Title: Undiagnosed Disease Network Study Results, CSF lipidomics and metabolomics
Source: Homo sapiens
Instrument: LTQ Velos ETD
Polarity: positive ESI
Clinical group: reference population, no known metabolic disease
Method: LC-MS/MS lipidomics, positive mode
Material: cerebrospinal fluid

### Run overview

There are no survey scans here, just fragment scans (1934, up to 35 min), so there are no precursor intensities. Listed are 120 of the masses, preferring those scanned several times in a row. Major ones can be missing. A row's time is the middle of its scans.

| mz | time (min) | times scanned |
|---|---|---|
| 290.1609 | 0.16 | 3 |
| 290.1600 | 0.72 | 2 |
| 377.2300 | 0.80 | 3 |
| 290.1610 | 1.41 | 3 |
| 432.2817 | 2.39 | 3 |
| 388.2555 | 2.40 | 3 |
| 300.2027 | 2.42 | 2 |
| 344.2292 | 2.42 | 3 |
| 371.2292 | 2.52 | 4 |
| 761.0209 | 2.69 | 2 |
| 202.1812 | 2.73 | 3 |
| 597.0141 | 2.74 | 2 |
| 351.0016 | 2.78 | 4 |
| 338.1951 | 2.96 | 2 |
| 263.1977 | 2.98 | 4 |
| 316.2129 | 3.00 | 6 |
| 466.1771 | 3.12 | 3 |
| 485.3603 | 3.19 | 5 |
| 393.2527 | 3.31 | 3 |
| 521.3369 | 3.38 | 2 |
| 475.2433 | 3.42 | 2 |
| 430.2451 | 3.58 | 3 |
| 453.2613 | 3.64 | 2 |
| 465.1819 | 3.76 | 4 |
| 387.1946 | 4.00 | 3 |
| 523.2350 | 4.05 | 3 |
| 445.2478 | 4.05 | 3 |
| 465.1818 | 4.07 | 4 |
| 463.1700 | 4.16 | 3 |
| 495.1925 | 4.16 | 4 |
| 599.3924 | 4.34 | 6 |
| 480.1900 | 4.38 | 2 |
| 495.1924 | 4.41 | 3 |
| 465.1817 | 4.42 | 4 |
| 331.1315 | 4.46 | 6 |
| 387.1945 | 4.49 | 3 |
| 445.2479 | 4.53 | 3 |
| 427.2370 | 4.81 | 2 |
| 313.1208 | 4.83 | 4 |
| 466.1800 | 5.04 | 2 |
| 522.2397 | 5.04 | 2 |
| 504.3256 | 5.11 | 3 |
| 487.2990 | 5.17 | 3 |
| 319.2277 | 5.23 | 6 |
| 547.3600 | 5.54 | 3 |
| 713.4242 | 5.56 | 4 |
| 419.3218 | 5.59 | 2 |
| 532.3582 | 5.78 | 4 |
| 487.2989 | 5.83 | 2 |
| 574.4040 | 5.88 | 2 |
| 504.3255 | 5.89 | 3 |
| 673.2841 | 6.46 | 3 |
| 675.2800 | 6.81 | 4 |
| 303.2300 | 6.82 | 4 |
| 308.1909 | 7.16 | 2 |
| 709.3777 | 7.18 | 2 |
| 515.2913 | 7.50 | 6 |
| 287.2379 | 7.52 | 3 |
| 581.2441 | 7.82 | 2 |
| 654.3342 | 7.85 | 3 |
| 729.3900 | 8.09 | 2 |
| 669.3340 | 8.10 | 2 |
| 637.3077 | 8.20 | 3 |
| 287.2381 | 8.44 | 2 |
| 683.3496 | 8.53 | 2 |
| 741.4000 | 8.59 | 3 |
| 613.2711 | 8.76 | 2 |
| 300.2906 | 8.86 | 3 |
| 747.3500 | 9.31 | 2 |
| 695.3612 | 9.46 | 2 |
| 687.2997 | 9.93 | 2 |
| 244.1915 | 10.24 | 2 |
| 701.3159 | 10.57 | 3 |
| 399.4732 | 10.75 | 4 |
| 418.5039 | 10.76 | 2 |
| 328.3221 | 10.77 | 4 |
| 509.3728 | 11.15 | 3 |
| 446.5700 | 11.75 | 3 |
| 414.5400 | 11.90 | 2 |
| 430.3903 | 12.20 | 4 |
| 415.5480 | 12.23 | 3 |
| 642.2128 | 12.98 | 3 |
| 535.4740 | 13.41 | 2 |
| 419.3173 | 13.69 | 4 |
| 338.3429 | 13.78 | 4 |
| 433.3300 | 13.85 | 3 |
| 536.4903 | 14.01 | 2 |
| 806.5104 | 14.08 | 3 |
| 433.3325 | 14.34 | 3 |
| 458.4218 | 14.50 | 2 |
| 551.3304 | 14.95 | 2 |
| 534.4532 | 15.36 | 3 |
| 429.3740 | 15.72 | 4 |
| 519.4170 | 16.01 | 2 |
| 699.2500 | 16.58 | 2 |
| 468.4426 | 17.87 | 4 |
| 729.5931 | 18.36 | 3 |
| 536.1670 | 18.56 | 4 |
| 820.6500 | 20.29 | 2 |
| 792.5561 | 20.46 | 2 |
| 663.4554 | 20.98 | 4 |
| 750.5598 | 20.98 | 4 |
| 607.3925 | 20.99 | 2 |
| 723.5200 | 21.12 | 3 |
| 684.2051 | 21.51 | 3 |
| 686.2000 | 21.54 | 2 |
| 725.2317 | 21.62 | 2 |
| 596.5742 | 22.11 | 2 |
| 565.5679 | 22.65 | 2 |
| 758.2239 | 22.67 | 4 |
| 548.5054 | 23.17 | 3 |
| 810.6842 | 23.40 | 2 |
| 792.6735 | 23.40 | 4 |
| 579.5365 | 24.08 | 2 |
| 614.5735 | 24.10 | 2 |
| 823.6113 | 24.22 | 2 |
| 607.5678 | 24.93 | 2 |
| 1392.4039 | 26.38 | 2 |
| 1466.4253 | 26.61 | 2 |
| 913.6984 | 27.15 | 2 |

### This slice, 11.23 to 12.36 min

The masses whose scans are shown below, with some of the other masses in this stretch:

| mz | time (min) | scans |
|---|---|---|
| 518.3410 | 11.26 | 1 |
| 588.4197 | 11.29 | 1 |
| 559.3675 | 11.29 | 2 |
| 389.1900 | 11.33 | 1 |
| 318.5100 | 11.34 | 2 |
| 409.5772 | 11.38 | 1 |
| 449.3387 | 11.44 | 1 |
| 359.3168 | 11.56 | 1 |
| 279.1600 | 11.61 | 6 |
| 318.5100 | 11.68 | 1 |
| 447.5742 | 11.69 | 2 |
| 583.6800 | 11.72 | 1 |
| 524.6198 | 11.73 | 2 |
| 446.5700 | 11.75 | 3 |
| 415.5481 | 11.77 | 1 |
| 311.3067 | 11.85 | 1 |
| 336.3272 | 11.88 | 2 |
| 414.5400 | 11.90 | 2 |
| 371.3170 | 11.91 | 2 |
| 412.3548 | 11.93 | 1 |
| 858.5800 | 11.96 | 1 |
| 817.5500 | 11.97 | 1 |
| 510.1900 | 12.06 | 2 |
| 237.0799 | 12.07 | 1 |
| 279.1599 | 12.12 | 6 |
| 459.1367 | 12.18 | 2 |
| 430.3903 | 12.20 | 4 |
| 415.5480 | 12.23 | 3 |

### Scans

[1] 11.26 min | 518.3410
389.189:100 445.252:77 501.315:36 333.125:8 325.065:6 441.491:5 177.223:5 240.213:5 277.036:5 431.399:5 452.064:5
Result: Best ion formula, uncertain: C30H49NO4P+. Another ion of the same compound would help confirm this.
Assigned peaks: m/z 501.315 C30H46O4P+; m/z 445.252 C26H38O4P+; m/z 389.189 C22H30O4P+; m/z 333.125 C18H22O4P+

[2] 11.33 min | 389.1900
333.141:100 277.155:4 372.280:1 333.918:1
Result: Best ion formula, uncertain: C21H29N2O3S+. A better scan would help confirm this.

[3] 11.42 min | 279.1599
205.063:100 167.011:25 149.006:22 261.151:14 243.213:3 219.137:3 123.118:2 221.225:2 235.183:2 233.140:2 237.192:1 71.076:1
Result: Ion formula C16H23O4+; adduct and structure open. A better scan would help confirm this. Some main peaks are unassigned, so the spectrum may be mixed.

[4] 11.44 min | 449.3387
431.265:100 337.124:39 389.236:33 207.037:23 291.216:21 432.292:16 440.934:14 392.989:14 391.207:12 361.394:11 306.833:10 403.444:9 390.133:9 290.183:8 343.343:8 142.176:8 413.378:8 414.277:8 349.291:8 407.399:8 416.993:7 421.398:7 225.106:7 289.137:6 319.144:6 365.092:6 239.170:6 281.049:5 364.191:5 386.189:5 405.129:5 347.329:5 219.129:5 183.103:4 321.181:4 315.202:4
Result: Best ion formula, uncertain: C26H45N2O4+. A better scan would help confirm this. Some main peaks are unassigned, so the spectrum may be mixed.

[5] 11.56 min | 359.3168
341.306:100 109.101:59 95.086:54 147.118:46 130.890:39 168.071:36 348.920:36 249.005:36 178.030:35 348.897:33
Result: A weak lead: MG 18:0, C21H42O4, [M+H]+.
Assigned peaks: m/z 341.306 C21H41O3+; m/z 147.118 C11H15+; m/z 109.101 C8H13+; m/z 95.086 C7H11+

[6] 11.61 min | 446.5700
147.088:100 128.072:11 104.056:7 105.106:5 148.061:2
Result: Reads as siloxane background ion. A better scan would help confirm this.

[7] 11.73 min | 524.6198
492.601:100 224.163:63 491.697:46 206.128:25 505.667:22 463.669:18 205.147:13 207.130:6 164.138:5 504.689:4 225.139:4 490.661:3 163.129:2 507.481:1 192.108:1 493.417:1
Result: Reads as inorganic or metal-containing ion. A better scan would help confirm this.

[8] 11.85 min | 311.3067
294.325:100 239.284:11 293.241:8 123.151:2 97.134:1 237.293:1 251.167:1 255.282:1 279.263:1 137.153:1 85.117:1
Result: Ion formula C19H39N2O+; adduct and structure open. A better scan would help confirm this. Some main peaks are unassigned, so the spectrum may be mixed.

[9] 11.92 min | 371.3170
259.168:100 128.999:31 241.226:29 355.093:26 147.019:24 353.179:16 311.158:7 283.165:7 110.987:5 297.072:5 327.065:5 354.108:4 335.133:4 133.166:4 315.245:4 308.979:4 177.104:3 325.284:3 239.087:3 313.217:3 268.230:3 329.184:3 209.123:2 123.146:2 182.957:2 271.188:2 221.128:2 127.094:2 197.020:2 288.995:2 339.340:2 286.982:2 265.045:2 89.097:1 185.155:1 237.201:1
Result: Ion formula C22H43O4+; adduct and structure open. A better scan would help confirm this. Some main peaks are unassigned, so the spectrum may be mixed.

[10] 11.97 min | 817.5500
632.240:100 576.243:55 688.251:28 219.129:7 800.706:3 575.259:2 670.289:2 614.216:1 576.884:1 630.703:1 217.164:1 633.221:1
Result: Best ion formula, uncertain: C48H73N4O7+. A better scan would help confirm this. Some main peaks are unassigned, so the spectrum may be mixed.

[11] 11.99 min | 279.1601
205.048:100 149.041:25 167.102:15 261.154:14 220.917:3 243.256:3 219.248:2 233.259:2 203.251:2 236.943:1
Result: Best ion formula, uncertain: C16H23O4+. A better scan would help confirm this. Some main peaks are unassigned, so the spectrum may be mixed.

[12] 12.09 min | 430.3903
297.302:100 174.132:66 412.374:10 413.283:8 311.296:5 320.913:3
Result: C25H52NO4+; most likely C25H51NO4 as [M+H]+. No structure assigned. Likely class: Fatty Acyls. A better scan would help confirm this.
Possible structures for C25H51NO4 [M+H]+ (probability): CCCCCCCCCCCCCCCC(=O)OC(C)CN(CC(C)O)CC(C)O (in silico), p=16%; not listed, p=84%
Assigned peaks: m/z 311.296 C20H39O2+

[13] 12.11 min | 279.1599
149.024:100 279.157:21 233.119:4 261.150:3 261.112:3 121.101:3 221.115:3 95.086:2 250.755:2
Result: C16H23O4+; most likely C16H22O4 as [M+H]+. No structure assigned. Likely class: Benzene and substituted derivatives.
Assigned peaks: m/z 279.157 C16H23O4+ precursor; m/z 149.024 C8H5O3+

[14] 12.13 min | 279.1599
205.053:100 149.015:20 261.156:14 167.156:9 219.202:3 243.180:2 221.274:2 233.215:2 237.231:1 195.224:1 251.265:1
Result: Ion formula C16H23O4+; adduct and structure open. A better scan would help confirm this. Some main peaks are unassigned, so the spectrum may be mixed.

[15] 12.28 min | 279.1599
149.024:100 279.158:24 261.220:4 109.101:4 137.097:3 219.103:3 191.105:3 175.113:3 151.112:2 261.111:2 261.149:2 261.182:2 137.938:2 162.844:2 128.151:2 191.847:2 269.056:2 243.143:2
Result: [M+H]+ of C16H22O4; a weak lead is Dibutyl phthalate, CCCCOC(=O)c1ccccc1C(=O)OCCCC or something close to it.
Assigned peaks: m/z 279.158 C16H23O4+ precursor; m/z 149.024 C8H5O3+

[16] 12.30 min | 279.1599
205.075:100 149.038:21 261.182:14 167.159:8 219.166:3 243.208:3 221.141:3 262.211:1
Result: Ion formula C16H23O4+; adduct and structure open. A better scan would help confirm this. Some main peaks are unassigned, so the spectrum may be mixed.

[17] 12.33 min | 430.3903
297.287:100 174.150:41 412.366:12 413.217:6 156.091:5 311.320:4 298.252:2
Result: Ion formula C25H52NO4+; adduct and structure open. A better scan would help confirm this.

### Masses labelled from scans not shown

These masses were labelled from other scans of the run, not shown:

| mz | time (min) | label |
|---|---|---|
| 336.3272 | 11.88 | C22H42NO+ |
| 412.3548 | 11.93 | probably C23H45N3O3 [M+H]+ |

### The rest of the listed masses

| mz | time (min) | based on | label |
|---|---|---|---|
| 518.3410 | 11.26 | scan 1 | tentatively C30H49NO4P+ |
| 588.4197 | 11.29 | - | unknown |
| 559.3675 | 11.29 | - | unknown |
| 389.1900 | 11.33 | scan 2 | tentatively C21H29N2O3S+ |
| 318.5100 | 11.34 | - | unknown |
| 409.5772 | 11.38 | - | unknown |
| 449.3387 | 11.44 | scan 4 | tentatively C26H45N2O4+ (the spectrum may be mixed) |
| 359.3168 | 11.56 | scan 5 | tentatively MG 18:0, C21H42O4 [M+H]+ |
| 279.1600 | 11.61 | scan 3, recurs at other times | probably C16H23O4+ (the spectrum may be mixed) (perhaps background, or a peak's tail) |
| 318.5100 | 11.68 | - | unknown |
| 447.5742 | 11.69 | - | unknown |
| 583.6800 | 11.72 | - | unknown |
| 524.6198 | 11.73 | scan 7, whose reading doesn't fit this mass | unknown |
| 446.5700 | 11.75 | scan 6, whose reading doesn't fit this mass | unknown |
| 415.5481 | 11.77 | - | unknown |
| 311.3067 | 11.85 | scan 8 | probably C19H39N2O+ (the spectrum may be mixed) |
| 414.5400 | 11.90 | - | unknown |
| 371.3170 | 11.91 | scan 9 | probably C22H43O4+ (the spectrum may be mixed) |
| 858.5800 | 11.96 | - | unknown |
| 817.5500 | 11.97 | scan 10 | tentatively C48H73N4O7+ (the spectrum may be mixed) |
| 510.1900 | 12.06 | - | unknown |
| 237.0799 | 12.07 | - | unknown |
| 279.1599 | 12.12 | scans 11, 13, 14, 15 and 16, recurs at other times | tentatively Dibutyl phthalate or an isomer, C16H22O4 [M+H]+, usually a lab contaminant (perhaps background, or a peak's tail) |
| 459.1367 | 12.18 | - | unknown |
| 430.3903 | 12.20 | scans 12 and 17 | probably C25H51NO4 [M+H]+ |
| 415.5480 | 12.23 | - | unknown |